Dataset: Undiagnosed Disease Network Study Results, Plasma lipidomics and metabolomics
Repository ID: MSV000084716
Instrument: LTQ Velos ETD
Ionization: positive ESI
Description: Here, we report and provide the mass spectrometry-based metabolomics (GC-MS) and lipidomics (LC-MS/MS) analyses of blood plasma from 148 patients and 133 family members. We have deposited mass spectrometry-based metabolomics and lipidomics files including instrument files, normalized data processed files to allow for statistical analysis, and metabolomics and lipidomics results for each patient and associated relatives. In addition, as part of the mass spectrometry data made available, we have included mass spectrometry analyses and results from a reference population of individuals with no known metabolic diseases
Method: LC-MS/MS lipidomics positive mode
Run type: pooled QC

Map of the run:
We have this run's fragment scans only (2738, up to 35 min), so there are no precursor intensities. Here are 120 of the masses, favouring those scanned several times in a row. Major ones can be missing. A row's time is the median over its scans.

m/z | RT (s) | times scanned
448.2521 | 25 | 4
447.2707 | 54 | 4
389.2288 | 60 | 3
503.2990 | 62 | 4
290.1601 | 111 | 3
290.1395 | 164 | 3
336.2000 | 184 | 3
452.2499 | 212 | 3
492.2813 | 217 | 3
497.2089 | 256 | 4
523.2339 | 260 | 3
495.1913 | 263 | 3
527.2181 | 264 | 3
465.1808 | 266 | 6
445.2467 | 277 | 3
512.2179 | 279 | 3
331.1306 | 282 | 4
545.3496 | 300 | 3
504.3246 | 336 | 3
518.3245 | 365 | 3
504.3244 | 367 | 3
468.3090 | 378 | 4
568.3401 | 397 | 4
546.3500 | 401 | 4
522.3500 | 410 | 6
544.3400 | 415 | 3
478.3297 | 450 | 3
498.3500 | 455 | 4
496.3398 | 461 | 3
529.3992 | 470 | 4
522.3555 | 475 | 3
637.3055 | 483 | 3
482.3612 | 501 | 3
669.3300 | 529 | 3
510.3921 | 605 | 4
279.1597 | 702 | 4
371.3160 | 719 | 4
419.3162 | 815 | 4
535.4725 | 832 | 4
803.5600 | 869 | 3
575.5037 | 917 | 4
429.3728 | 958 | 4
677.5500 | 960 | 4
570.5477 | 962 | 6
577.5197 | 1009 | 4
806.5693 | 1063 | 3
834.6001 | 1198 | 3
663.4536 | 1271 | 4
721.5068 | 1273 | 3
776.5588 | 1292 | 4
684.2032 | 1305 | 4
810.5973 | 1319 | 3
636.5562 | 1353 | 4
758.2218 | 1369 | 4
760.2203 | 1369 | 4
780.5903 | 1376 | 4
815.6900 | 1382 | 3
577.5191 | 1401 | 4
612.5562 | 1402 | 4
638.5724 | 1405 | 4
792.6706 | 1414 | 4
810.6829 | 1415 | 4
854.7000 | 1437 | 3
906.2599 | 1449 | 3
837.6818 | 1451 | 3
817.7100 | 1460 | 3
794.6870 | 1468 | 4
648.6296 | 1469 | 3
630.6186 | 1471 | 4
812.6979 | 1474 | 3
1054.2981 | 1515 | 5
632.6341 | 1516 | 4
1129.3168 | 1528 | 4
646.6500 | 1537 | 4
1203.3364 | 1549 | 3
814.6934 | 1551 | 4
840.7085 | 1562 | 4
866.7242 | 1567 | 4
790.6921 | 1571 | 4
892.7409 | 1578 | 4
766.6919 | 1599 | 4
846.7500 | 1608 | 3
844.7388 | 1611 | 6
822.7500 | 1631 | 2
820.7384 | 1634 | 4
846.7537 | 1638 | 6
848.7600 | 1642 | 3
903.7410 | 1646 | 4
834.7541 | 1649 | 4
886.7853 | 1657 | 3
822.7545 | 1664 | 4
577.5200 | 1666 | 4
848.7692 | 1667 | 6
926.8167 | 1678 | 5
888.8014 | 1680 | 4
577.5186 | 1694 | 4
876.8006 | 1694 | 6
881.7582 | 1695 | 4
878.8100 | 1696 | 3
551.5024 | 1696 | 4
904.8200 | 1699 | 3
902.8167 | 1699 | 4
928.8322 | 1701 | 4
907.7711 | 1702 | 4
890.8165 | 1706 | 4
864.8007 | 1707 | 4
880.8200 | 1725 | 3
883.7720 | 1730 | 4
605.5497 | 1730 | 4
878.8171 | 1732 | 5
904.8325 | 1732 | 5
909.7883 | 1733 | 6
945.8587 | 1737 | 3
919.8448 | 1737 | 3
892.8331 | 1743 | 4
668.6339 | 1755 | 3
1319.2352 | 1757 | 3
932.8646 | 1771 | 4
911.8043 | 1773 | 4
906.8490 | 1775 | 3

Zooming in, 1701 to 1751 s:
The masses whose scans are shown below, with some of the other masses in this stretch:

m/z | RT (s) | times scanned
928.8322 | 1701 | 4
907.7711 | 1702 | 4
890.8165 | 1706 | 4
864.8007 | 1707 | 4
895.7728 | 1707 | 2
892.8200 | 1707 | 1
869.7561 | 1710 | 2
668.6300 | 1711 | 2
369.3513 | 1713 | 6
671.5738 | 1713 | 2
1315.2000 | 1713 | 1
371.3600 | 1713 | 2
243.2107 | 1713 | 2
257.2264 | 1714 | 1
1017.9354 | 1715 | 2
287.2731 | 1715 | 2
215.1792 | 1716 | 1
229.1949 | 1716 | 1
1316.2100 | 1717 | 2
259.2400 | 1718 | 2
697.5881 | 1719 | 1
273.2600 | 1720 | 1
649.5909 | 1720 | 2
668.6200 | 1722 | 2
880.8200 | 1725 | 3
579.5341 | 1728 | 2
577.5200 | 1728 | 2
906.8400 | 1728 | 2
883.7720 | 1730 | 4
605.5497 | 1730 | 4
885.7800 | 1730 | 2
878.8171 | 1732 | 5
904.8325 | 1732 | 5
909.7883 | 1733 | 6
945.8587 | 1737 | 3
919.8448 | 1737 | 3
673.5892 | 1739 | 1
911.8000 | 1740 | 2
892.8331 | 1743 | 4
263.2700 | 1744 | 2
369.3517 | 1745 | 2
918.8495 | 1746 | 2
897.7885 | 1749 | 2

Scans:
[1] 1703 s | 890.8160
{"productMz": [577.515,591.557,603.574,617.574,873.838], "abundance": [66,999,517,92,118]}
Best ion formula, uncertain: C56H108NO6+.
Fragment ions:
  603.574 = C40H75O3+
  617.574 = C37H77O6+

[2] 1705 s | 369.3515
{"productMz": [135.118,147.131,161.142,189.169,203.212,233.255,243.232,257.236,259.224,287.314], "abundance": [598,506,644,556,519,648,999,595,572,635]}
Best ion formula, uncertain: C27H45+. A better scan would help confirm this. Some main peaks are unassigned, so the spectrum may be mixed.

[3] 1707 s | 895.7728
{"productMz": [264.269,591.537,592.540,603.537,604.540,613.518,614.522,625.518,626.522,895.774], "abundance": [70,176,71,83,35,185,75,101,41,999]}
C56H104NaO6+; most likely C56H104O6 as [M+Na]+. No structure assigned.
Fragment ions:
  591.537 = C38H71O4+
  603.537 = C39H71O4+
  625.518 = C39H70NaO4+
  895.774 = C56H104NaO6+ precursor

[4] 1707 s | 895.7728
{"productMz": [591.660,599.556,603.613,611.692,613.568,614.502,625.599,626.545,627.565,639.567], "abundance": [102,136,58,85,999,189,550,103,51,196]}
Composition C56H104NaO6+; not identified further. A better scan would help confirm this.

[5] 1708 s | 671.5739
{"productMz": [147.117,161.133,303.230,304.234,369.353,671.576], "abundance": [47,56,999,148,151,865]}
A weak lead: CE 18:2, C45H76O2, [M+Na]+.
Fragment ions:
  147.117 = C11H15+
  161.133 = C12H17+
  303.230 = C18H32NaO2+
  369.353 = C27H45+
  671.576 = C45H76NaO2+ precursor

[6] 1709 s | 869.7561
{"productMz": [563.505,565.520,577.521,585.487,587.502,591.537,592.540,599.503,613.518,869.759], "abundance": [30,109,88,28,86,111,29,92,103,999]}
C54H102NaO6+; most likely C54H102O6 as [M+Na]+. No structure assigned. Likely class: Glycerolipids.
Fragment ions:
  563.505 = C36H67O4+
  565.520 = C36H69O4+
  577.521 = C37H69O4+
  585.487 = C36H66NaO4+
  591.537 = C38H71O4+
  599.503 = C37H68NaO4+
  613.518 = C38H70NaO4+
  869.759 = C54H102NaO6+ precursor

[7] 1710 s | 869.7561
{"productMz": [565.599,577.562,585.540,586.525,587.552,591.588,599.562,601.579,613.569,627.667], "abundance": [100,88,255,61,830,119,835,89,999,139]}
Composition C54H102NaO6+; not identified further. A better scan would help confirm this.

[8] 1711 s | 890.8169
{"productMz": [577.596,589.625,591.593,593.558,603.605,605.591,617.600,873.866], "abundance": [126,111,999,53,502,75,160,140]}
Appears at about the same time as scan 3, and the two masses fit one molecule, C56H104O6, as [M+Na]+ there and [M+NH4]+ here. The ion is then C56H108NO6+.

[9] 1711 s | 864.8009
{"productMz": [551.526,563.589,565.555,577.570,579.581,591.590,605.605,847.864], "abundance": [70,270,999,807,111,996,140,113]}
Comes out with scan 6, and the two masses fit one molecule, C54H102O6, as [M+Na]+ there and [M+NH4]+ here. So this ion is probably C54H106NO6+.

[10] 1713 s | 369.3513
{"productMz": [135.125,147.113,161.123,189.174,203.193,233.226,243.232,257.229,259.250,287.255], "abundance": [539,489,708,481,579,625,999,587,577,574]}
Composition C27H45+; not identified further. A better scan would help confirm this. Some main peaks are unassigned, so the spectrum may be mixed.

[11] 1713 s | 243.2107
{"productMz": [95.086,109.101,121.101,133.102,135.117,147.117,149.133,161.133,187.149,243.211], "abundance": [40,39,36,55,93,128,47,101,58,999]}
Composition C18H27+; not identified further.
Fragment ions:
  95.086 = C7H11+
  109.101 = C8H13+
  121.101 = C9H13+
  133.102 = C10H13+
  135.117 = C10H15+
  147.117 = C11H15+ (loss of C7H12)
  149.133 = C11H17+ (loss of C7H10)
  161.133 = C12H17+ (loss of C6H10)
  187.149 = C14H19+ (loss of C4H8)
  243.211 = C18H27+ precursor

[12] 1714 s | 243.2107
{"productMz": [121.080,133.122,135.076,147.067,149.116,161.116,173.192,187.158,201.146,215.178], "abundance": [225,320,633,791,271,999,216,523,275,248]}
Composition C18H27+; not identified further. A better scan would help confirm this. Some main peaks are unassigned, so the spectrum may be mixed.

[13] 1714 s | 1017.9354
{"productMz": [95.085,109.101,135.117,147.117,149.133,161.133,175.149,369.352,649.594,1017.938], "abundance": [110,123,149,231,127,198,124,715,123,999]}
Fragments with one fitting formula: 161.133 C12H17+, 149.133 C11H17+, 147.117 C11H15+, 135.117 C10H15+, 109.101 C8H13+, 95.085 C7H11+. No formula scored well. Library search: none.

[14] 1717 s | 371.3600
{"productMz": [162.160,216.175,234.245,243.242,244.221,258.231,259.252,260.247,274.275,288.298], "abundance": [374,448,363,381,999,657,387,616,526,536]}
Fragments with one fitting formula: 162.160 C7H20N3O+. No formula scored well. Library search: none.

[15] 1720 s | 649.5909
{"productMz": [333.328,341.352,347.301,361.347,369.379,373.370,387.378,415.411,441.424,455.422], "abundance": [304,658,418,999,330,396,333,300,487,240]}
Best ion formula, uncertain: C45H77O2+. A better scan would help confirm this. Some main peaks are unassigned, so the spectrum may be mixed.

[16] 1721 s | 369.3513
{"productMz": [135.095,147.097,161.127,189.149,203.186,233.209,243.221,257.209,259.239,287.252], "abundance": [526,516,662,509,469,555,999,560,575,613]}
Best ion formula, uncertain: C27H45+. A better scan would help confirm this. Some main peaks are unassigned, so the spectrum may be mixed.

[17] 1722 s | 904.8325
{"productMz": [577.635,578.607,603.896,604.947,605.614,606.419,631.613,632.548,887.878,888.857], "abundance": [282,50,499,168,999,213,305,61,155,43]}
Best ion formula, uncertain: C57H110NO6+.

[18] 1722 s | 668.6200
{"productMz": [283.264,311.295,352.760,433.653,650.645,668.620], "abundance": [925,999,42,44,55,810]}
Best ion formula, uncertain: C41H82NO5+.
Fragment ions:
  283.264 = C18H35O2+
  311.295 = C20H39O2+
  668.620 = C41H82NO5+ precursor

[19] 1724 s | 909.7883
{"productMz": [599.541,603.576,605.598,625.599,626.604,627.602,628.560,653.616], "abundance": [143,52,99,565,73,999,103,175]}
C57H106NaO6+; most likely C57H106O6 as [M+Na]+. No structure assigned. A better scan would help confirm this.
Fragment ions:
  627.602 = C41H80NaO2+

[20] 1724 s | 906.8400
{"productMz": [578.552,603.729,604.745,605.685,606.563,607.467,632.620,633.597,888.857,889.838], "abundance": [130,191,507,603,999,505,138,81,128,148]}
Composition C57H110NO6+; not identified further. What was isolated is the M+2 isotope of that ion.

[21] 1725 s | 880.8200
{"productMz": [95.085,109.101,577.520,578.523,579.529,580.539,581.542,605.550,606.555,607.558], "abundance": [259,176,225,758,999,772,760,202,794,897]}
Best ion formula, uncertain: C55H108NO6+. What was isolated is the M+2 isotope of that ion.

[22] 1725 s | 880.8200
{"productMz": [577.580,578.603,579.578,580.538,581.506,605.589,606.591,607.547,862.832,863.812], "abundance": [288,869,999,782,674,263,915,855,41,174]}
Best ion formula, uncertain: C55H108NO6+. What was isolated is the M+2 isotope of that ion.

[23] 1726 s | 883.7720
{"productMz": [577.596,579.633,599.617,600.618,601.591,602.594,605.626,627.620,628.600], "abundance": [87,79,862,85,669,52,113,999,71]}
Composition C55H104NaO6+; not identified further. A better scan would help confirm this.

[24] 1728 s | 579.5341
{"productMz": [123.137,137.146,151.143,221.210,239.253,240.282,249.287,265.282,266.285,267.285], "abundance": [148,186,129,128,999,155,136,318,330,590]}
Composition C37H71O4+; not identified further. A better scan would help confirm this.

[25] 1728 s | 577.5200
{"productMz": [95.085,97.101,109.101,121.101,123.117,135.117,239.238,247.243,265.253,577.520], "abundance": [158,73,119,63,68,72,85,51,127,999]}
Composition C37H69O4+; not identified further. Likely class: Glycerolipids.
Fragment ions:
  95.085 = C7H11+
  97.101 = C7H13+
  109.101 = C8H13+
  121.101 = C9H13+
  123.117 = C9H15+
  135.117 = C10H15+
  239.238 = C16H31O+
  247.243 = C18H31+
  265.253 = C18H33O+
  577.520 = C37H69O4+ precursor

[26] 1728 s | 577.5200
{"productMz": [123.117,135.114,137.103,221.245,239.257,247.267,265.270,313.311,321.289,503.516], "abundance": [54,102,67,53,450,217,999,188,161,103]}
Composition C37H69O4+; not identified further. A better scan would help confirm this.

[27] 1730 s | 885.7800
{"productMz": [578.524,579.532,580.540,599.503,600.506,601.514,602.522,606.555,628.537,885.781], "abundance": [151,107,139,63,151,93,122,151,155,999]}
Composition C55H104NaO6+; not identified further. Likely class: Glycerolipids. What was isolated is the M+2 isotope of that ion.

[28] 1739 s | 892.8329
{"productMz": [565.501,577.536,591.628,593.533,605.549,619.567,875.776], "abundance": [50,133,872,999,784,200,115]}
Lipid: TG 53:1 (C56H106O6, [M+NH4]+).
Fragment ions:
  605.549 = C39H73O4+
  619.567 = C40H75O4+

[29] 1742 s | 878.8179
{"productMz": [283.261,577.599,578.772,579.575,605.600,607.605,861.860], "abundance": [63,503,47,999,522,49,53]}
Best ion formula, uncertain: C55H108NO6+. A better scan would help confirm this.

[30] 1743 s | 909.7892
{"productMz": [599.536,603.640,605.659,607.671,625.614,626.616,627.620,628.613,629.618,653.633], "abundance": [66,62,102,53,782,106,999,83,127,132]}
Composition C57H106NaO6+; not identified further. A better scan would help confirm this.

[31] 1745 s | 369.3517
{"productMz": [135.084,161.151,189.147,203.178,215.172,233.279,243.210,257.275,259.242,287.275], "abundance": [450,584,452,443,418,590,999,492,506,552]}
Best ion formula, uncertain: C27H45+. A better scan would help confirm this. Some main peaks are unassigned, so the spectrum may be mixed.

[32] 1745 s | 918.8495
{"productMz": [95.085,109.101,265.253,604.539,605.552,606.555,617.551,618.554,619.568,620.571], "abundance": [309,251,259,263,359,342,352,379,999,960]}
triacylglycerol; TG 55:2; C58H108O6; [M+NH4]+.
Fragment ions:
  95.085 = C7H11+
  109.101 = C8H13+
  265.253 = C18H33O+
  605.552 = C39H73O4+
  617.551 = C40H73O4+
  619.568 = C40H75O4+

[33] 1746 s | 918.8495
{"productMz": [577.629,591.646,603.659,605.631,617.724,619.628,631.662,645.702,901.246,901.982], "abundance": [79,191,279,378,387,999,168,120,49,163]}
Best ion formula, uncertain: C58H112NO6+.
Fragment ions:
  577.629 = C40H81O+
  591.646 = C41H83O+

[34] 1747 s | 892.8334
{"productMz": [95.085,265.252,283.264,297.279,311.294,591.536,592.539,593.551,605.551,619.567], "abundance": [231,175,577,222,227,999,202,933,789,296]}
Level 3: TG 53:1 | C56H106O6 | [M+NH4]+.
Fragment ions:
  95.085 = C7H11+
  265.252 = C18H33O+
  283.264 = C18H35O2+
  297.279 = C19H37O2+
  311.294 = C20H39O2+
  591.536 = C38H71O4+
  593.551 = C38H73O4+
  605.551 = C39H73O4+
  619.567 = C40H75O4+

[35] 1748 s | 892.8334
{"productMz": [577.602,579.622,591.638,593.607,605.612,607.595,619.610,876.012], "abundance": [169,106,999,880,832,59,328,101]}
Best ion formula, uncertain: C56H110NO6+. A better scan would help confirm this.

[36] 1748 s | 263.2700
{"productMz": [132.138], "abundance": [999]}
Best ion formula, uncertain: C14H35N2O2+.
Fragment ions:
  132.138 = C7H18NO+

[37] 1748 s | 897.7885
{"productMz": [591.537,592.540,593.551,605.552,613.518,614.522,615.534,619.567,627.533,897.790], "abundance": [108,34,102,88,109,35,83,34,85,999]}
C56H106NaO6+; most likely C56H106O6 as [M+Na]+. No structure assigned. Likely class: Glycerolipids.
Fragment ions:
  591.537 = C38H71O4+
  605.552 = C39H73O4+
  613.518 = C38H70NaO4+
  627.533 = C39H72NaO4+
  897.790 = C56H106NaO6+ precursor

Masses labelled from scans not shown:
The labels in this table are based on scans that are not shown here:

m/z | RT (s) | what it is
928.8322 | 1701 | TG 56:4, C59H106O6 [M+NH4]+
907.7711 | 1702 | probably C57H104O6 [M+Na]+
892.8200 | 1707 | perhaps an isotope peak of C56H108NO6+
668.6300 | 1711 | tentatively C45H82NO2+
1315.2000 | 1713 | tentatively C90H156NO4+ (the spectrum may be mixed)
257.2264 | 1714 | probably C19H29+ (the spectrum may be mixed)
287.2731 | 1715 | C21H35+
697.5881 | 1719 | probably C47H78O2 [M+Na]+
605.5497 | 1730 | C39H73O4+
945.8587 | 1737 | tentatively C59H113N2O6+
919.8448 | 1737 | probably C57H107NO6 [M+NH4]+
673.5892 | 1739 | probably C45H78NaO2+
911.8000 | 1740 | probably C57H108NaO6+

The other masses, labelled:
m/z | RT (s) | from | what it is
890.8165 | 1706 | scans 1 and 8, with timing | probably [M+NH4]+ of the molecule that gives 895.7728 (C56H104O6)
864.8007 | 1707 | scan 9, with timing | probably [M+NH4]+ of the molecule that gives 869.7561 (C54H102O6)
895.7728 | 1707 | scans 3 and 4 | probably C56H104O6 [M+Na]+
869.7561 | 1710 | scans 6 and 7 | probably C54H102O6 [M+Na]+
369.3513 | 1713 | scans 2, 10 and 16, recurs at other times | tentatively C27H45+ (the spectrum may be mixed) (perhaps background, or a peak's tail)
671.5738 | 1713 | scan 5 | tentatively CE 18:2, C45H76O2 [M+Na]+
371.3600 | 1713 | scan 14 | unknown
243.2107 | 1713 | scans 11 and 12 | C18H27+
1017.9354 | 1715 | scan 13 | unknown
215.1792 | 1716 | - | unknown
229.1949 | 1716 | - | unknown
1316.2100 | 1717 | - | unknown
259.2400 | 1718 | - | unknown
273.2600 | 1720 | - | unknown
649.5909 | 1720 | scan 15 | tentatively C45H77O2+ (the spectrum may be mixed)
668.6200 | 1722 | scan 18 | tentatively C41H82NO5+
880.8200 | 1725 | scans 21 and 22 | perhaps an isotope peak of C55H108NO6+
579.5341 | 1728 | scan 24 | probably C37H71O4+
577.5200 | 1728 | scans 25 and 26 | C37H69O4+
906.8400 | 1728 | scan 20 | perhaps an isotope peak of C57H110NO6+
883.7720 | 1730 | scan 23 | probably C55H104NaO6+
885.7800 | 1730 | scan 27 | perhaps an isotope peak of C55H104NaO6+
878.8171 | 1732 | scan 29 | tentatively C55H108NO6+
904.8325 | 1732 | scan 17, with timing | probably [M+NH4]+ of the molecule that gives 909.7883 (C57H106O6)
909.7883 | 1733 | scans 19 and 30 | probably C57H106O6 [M+Na]+
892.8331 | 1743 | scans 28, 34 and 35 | TG 53:1, C56H106O6 [M+NH4]+
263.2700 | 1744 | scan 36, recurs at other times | tentatively C14H35N2O2+ (perhaps background, or a peak's tail)
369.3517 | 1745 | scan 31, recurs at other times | tentatively C27H45+ (the spectrum may be mixed) (perhaps background, or a peak's tail)
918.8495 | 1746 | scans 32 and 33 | TG 55:2, C58H108O6 [M+NH4]+
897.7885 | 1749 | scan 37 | probably C56H106O6 [M+Na]+

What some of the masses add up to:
- At 1707 s, 2 masses probably come from one molecule, C56H104O6: 895.7728 [M+Na]+ and 890.8165 [M+NH4]+.
- At 1710 s, 2 masses probably come from one molecule, C54H102O6: 869.7561 [M+Na]+ and 864.8007 [M+NH4]+.
- At 1733 s, 2 masses probably come from one molecule, C57H106O6: 909.7883 [M+Na]+ and 904.8325 [M+NH4]+.